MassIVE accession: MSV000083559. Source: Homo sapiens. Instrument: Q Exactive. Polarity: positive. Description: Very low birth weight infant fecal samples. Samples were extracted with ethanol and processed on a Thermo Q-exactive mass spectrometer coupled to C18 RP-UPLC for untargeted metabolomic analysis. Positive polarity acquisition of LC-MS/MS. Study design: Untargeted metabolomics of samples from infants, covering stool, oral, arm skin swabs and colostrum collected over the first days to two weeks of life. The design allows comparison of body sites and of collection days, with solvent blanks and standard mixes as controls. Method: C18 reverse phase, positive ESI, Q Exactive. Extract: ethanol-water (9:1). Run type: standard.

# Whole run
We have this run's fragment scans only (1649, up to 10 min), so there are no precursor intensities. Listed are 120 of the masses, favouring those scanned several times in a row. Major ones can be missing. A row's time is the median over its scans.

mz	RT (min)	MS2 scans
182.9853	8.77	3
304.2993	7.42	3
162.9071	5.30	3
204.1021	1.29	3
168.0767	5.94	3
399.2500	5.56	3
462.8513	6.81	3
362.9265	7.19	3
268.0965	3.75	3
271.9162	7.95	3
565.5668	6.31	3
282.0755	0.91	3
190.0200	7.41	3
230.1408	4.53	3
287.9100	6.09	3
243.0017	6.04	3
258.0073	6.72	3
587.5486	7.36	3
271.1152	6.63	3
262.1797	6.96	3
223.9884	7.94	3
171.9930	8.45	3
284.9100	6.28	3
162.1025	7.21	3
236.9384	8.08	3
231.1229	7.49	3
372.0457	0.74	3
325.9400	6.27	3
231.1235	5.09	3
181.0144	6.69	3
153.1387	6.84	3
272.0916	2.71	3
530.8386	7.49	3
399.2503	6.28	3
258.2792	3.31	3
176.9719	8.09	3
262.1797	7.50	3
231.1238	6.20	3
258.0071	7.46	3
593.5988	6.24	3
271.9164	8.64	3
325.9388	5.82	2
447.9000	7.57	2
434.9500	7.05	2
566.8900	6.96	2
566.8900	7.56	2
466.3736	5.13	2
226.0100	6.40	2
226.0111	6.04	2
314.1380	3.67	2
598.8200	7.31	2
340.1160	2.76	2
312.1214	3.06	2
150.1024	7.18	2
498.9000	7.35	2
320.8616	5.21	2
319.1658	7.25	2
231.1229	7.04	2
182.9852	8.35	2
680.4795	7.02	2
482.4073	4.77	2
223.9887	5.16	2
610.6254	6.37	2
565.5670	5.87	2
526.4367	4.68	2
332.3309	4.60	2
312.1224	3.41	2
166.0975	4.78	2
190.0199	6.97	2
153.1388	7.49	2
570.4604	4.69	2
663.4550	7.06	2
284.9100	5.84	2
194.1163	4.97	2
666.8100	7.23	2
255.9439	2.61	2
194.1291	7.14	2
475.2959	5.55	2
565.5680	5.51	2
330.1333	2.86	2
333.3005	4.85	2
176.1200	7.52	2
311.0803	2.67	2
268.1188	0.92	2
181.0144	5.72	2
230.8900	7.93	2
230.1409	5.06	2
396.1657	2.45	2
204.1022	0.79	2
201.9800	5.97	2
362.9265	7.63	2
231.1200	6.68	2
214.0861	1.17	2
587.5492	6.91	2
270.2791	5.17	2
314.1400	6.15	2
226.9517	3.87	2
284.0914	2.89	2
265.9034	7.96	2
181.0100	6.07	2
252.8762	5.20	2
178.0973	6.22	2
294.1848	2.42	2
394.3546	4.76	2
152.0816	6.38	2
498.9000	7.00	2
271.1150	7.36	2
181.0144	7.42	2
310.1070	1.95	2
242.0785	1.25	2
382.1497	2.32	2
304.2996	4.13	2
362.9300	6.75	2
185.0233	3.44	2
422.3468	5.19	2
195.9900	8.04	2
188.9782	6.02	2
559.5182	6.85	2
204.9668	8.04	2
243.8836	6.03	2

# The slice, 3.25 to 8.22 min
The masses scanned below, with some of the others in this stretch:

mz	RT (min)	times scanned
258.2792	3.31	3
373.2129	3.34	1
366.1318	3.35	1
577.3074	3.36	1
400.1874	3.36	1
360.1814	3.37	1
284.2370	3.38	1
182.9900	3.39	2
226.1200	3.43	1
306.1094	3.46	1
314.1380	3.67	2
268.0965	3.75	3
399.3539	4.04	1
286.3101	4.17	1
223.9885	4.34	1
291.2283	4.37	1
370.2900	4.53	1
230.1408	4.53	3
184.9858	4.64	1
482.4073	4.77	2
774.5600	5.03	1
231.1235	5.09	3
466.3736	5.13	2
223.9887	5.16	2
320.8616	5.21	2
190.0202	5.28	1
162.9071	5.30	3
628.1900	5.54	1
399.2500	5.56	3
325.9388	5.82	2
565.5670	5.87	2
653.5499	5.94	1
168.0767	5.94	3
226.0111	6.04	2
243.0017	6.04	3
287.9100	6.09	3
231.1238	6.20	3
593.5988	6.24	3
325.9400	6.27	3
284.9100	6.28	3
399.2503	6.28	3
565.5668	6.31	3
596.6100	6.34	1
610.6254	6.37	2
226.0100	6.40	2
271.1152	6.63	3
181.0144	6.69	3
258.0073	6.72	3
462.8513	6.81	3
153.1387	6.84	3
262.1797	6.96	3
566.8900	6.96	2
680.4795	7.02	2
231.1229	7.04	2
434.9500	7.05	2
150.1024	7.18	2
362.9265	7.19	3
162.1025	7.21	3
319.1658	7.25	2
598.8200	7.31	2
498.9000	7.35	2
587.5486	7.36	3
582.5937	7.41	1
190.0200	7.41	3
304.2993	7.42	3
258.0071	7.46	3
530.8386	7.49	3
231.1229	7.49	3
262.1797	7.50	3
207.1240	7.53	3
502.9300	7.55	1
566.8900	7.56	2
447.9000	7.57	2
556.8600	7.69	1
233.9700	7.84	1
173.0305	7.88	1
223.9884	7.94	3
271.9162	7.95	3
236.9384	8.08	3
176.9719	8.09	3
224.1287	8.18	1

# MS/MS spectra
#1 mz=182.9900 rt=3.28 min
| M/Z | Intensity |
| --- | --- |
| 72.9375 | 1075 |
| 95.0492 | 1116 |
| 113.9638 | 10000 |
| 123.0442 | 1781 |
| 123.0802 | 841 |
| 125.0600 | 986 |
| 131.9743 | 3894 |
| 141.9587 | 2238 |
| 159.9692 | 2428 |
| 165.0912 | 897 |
Likely inorganic or metal-containing ion. This scan alone may not settle the call.

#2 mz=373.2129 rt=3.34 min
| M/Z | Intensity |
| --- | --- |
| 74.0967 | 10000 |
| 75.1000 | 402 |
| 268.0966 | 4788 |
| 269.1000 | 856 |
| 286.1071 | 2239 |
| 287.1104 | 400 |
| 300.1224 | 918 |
Fragments with one fitting formula: 74.0967 C4H12N+. Formula candidates: C21H29N2O4+ 0.34.

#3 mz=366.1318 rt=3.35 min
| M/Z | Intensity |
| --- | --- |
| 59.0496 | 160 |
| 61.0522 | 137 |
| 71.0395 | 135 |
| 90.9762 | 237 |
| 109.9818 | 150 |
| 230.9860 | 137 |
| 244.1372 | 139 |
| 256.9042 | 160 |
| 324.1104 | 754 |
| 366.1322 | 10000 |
Composition C19H21NNaO5+; not identified further. This ion alone may not settle the call.

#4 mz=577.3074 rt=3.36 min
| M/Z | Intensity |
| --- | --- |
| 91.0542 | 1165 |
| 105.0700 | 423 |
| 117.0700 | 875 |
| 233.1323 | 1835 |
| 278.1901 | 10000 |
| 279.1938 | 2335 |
Fragments with one fitting formula: 117.0700 C9H9+, 91.0542 C7H7+.

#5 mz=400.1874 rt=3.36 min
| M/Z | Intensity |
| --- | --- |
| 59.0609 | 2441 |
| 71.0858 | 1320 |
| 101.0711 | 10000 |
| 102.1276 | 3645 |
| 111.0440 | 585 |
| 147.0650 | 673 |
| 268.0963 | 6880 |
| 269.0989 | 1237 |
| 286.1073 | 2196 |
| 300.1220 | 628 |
Formula candidates: C21H26N3O5+ 0.51. If right, neutral C21H25N3O5, [M+H]+. If C21H26N3O5+: fragment formulas: 300.1220 C17H18NO4+, 286.1073 C16H16NO4+, 268.0963 C16H14NO3+, 147.0650 C6H11O4+, 111.0440 C6H7O2+, 102.1276 C6H16N+, 101.0711 C4H9N2O+, 71.0858 C5H11+, 59.0609 C2H7N2+.

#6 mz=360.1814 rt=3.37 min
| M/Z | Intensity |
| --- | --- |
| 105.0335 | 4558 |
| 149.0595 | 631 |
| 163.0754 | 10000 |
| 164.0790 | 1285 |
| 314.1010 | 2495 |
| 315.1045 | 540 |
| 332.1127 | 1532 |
Ion formula probably C20H26NO5+. This scan alone may not settle the call.
Peak formulas, by exact mass:
- 163.0754: C10H11O2+
- 149.0595: C9H9O2+
- 105.0335: C7H5O+

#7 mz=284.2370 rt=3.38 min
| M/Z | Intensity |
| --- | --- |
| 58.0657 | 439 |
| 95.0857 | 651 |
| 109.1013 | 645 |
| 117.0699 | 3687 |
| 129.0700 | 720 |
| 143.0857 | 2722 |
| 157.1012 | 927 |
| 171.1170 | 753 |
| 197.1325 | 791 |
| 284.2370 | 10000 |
C20H30N+; most likely C20H29N as [M+H]+. No structure assigned.
Chance of each structure for C20H29N [M+H]+:
- CN(C)CCC=C1c2ccccc2CCC2CCCCC12: 28%
- not listed: 72%
Peak formulas, by exact mass:
- 284.2370: C20H30N+ precursor
- 197.1325: C15H17+ (loss of C5H13N)
- 171.1170: C13H15+
- 157.1012: C12H13+
- 143.0857: C11H11+
- 129.0700: C10H9+
- 117.0699: C9H9+
- 109.1013: C8H13+
- 95.0857: C7H11+
- 58.0657: C3H8N+

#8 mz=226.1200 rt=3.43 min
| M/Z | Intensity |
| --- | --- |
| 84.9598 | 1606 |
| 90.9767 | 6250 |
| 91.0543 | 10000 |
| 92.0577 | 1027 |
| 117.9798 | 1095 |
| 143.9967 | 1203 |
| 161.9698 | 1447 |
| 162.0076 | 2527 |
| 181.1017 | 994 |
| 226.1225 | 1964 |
Ion formula probably C15H16NO+. Much of the strong signal is not assigned to this ion.

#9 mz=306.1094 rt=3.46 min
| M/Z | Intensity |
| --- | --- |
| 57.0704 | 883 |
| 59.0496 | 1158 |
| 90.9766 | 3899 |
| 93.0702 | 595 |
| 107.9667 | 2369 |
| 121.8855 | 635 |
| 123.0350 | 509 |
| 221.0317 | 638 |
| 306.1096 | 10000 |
Fragments with one fitting formula: 93.0702 C7H9+, 59.0496 C3H7O+, 57.0704 C4H9+.

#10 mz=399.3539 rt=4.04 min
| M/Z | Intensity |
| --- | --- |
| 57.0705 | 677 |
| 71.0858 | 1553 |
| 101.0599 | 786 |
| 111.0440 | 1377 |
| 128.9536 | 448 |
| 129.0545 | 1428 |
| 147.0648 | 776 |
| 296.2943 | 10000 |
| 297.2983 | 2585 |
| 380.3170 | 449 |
Fragments with one fitting formula: 71.0858 C5H11+, 57.0705 C4H9+.

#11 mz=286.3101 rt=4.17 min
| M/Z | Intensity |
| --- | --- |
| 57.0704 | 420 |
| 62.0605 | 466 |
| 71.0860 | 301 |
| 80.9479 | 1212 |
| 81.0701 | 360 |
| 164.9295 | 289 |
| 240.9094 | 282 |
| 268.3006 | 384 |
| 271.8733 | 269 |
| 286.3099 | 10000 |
Ion formula probably C18H40NO+.

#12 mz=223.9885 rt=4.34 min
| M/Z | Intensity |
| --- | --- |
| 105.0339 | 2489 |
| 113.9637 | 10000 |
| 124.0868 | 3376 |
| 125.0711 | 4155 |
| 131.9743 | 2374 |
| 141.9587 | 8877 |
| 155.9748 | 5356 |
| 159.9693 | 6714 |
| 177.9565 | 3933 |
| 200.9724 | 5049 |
Likely inorganic or metal-containing ion.

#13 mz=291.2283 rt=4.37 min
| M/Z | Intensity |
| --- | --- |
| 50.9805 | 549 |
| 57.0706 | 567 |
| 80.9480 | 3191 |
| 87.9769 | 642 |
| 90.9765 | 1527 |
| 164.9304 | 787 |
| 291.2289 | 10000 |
Ion formula probably C17H32NaO2+. This ion alone may not settle the call.

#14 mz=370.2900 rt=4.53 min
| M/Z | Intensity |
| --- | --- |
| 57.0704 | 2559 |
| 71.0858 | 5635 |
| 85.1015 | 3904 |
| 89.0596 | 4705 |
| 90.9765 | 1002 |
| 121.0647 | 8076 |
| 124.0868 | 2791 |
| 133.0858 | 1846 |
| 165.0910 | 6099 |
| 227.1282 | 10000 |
Fragments with one fitting formula: 89.0596 C4H9O2+, 85.1015 C6H13+, 71.0858 C5H11+, 57.0704 C4H9+.

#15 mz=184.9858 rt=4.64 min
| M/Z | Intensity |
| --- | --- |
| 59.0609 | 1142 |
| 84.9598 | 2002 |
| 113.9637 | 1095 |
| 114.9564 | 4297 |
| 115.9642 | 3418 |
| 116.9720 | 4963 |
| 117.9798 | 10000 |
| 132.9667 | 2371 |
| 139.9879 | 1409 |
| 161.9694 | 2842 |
Likely inorganic or metal-containing ion.

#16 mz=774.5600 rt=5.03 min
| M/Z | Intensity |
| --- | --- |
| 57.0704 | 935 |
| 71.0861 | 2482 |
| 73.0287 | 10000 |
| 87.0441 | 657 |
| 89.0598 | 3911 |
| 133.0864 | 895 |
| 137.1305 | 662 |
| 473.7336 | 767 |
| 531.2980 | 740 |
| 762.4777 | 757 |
Ion formula probably C38H80NO14+.
Chance of each structure for C38H76O14 [M+NH4]+:
- CCCCCCCCCCCCCOCCOCCOCCOCCOCCOCCOCCOCCOCCOCCOCCOCCOC=O (in silico): 8%
- CCCCCCCCCCCCCOCCOCCOCCOCCOCCOCCOCCOCCOCCOCCOCCOCCC(=O)O: 4%
- not listed: 88%
Peak formulas, by exact mass:
- 531.2980: C23H47O13+
- 133.0864: C6H13O3+
- 89.0598: C4H9O2+
- 87.0441: C4H7O2+
- 73.0287: C3H5O2+
- 71.0861: C5H11+
- 57.0704: C4H9+

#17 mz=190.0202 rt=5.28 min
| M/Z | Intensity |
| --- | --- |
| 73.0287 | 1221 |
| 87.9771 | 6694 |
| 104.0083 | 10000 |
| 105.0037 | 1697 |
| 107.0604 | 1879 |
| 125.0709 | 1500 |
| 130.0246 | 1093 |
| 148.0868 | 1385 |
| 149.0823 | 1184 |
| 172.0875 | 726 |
Not annotated.

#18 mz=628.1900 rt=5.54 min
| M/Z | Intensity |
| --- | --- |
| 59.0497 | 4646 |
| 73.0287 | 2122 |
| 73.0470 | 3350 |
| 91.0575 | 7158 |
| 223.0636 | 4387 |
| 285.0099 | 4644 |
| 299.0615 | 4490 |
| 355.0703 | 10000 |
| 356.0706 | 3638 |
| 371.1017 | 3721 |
Likely siloxane background ion.

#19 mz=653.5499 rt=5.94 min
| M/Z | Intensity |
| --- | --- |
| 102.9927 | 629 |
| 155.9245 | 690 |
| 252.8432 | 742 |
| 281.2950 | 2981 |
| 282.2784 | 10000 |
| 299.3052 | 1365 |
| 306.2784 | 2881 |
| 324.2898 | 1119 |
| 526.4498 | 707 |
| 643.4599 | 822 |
C38H73N2O6+; most likely C38H72N2O6 as [M+H]+. No structure assigned.
Peak formulas, by exact mass:
- 526.4498: C31H60NO5+
- 324.2898: C20H38NO2+
- 306.2784: C20H36NO+
- 299.3052: C18H39N2O+
- 282.2784: C18H36NO+
- 281.2950: C18H37N2+

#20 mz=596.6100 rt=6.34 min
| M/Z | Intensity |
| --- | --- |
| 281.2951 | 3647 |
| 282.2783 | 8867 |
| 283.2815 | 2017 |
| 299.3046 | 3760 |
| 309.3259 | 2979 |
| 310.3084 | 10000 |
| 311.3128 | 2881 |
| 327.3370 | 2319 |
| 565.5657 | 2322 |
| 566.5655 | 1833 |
Ion formula probably C37H78N3O2+.
Peak formulas, by exact mass:
- 566.5655: C35H72N3O2+ (loss of C2H6)
- 565.5657: C36H73N2O2+ (loss of CH5N)
- 327.3370: C20H43N2O+
- 309.3259: C20H41N2+
- 299.3046: C18H39N2O+
- 282.2783: C18H36NO+
- 281.2951: C18H37N2+

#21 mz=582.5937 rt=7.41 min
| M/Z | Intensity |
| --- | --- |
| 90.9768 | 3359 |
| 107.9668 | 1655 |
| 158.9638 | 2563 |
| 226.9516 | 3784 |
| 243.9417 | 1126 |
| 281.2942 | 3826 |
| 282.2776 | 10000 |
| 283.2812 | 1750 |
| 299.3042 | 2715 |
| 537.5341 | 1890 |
Tentatively N-[2-(hexadecanoylamino)ethyl]octadecanamide, CCCCCCCCCCCCCCCCCC(=O)NCCNC(=O)CCCCCCCCCCCCCCC or a related isomer (C36H72N2O2, [M+NH4]+).
Chance of each structure for C36H72N2O2 [M+NH4]+:
- N-[2-(hexadecanoylamino)ethyl]octadecanamide, CCCCCCCCCCCCCCCCCC(=O)NCCNC(=O)CCCCCCCCCCCCCCC: 41%
- not listed: 59%
Peak formulas, by exact mass:
- 537.5341: C34H69N2O2+ (loss of C2H7N)
- 299.3042: C18H39N2O+
- 282.2776: C18H36NO+
- 281.2942: C18H37N2+

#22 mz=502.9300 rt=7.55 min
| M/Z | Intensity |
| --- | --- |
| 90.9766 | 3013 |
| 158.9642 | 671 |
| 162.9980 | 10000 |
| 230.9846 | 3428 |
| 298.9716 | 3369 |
Likely inorganic or metal-containing ion.

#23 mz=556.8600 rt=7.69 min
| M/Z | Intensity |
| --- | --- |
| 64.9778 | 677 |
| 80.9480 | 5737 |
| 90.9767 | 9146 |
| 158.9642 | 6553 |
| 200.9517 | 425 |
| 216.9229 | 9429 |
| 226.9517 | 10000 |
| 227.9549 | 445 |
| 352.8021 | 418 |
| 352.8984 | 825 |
Likely inorganic or metal-containing ion.

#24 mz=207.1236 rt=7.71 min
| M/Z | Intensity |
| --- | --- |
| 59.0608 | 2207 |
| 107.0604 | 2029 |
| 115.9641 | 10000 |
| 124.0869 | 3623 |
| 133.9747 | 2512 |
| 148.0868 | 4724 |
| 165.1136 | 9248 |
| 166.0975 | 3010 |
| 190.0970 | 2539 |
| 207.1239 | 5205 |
Composition C10H15N4O+; not identified further.
Peak formulas, by exact mass:
- 207.1239: C10H15N4O+ precursor
- 190.0970: C10H12N3O+ (loss of NH3)
- 166.0975: C8H12N3O+ (loss of C2H3N)
- 165.1136: C8H13N4+ (loss of C2H2O)
- 148.0868: C8H10N3+ (loss of C2H5NO)
- 124.0869: C6H10N3+ (loss of C4H5NO)
- 107.0604: C6H7N2+
- 59.0608: C2H7N2+

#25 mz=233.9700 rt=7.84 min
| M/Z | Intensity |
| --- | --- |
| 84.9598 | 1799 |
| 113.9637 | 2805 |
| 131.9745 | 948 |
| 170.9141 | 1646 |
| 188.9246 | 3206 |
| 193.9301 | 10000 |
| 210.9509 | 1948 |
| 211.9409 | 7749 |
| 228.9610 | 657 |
Likely inorganic or metal-containing ion.

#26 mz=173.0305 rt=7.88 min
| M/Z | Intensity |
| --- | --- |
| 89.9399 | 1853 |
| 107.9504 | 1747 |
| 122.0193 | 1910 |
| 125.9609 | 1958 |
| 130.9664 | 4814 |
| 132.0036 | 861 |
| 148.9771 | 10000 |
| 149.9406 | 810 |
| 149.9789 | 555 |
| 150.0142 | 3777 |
Likely inorganic or metal-containing ion.

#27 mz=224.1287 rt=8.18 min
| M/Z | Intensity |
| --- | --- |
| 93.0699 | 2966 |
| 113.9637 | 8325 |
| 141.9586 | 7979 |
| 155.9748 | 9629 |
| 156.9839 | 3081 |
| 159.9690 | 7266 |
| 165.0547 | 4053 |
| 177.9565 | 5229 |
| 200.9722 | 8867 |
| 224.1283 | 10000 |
Ion formula probably C12H18NO3+. This scan alone may not settle the call. Much of the strong signal is not assigned to this ion.

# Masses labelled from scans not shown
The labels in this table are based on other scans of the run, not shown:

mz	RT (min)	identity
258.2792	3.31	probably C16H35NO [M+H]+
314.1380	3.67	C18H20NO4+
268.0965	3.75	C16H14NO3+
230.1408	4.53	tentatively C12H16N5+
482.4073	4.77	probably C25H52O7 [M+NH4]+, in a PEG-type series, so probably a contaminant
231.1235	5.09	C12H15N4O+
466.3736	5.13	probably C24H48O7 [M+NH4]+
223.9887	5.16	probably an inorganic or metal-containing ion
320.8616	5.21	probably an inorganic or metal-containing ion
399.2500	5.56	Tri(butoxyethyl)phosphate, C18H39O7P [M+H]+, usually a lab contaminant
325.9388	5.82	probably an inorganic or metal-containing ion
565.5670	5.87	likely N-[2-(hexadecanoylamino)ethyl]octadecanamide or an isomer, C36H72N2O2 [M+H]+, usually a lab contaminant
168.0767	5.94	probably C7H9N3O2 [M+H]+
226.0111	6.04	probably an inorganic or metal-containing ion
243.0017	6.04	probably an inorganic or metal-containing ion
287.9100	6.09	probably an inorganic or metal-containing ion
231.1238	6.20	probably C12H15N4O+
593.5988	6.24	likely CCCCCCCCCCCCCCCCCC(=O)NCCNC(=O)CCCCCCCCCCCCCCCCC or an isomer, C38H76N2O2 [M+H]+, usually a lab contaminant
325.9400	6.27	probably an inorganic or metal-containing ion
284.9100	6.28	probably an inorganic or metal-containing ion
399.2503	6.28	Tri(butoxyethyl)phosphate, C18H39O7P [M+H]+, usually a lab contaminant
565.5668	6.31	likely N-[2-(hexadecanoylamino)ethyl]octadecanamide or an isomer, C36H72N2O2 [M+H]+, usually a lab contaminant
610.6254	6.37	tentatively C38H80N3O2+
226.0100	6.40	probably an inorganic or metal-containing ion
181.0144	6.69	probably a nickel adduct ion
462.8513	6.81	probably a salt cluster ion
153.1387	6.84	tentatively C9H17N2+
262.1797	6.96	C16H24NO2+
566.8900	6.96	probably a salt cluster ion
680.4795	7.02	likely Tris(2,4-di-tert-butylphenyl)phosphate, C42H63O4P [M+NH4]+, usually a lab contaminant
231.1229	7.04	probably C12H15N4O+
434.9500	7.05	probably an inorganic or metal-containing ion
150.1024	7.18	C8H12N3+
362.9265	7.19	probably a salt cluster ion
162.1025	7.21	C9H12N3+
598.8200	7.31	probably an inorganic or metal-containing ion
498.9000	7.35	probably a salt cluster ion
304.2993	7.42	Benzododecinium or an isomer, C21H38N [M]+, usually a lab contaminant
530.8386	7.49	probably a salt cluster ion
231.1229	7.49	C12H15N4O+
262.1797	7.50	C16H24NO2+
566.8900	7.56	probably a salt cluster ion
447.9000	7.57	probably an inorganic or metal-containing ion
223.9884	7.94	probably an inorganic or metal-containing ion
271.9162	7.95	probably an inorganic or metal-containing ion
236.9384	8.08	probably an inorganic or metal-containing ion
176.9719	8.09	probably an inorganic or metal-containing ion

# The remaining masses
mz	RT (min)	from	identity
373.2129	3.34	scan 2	unknown
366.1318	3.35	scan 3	probably C19H21NNaO5+
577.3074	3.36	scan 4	unknown
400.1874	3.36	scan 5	unknown
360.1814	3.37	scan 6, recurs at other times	tentatively C20H26NO5+ (perhaps background, or a peak's tail)
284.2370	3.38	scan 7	probably C20H29N [M+H]+
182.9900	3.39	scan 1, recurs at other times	probably an inorganic or metal-containing ion (perhaps background, or a peak's tail)
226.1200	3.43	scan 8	tentatively C15H16NO+ (the spectrum may be mixed)
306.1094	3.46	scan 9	unknown
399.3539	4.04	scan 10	unknown
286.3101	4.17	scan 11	tentatively C18H40NO+
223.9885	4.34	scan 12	probably an inorganic or metal-containing ion
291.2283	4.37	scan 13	tentatively C17H32NaO2+
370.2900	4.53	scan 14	unknown
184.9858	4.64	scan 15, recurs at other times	probably an inorganic or metal-containing ion (perhaps background, or a peak's tail)
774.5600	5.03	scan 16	tentatively C38H80NO14+
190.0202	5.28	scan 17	unknown
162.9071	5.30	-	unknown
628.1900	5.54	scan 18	probably a siloxane background ion
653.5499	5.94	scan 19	probably C38H72N2O6 [M+H]+
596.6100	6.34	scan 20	tentatively C37H78N3O2+
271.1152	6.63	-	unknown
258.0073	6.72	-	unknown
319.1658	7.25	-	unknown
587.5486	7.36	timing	probably [M+Na]+ of the molecule that gives 582.5937 (tentatively N-[2-(hexadecanoylamino)ethyl]octadecanamide or an isomer), usually a lab contaminant
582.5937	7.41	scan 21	tentatively N-[2-(hexadecanoylamino)ethyl]octadecanamide or an isomer, C36H72N2O2 [M+NH4]+, usually a lab contaminant
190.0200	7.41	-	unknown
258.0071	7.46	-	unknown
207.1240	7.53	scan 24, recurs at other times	C10H15N4O+ (perhaps background, or a peak's tail)
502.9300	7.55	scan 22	probably an inorganic or metal-containing ion
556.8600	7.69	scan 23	probably an inorganic or metal-containing ion
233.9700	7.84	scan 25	probably an inorganic or metal-containing ion
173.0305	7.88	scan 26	probably an inorganic or metal-containing ion
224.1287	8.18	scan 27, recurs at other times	tentatively C12H18NO3+ (the spectrum may be mixed) (perhaps background, or a peak's tail)

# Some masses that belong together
- At 7.41 min, 2 masses probably come from one molecule, tentatively N-[2-(hexadecanoylamino)ethyl]octadecanamide or an isomer (C36H72N2O2), usually a lab contaminant: 582.5937 [M+NH4]+ and 587.5486 [M+Na]+.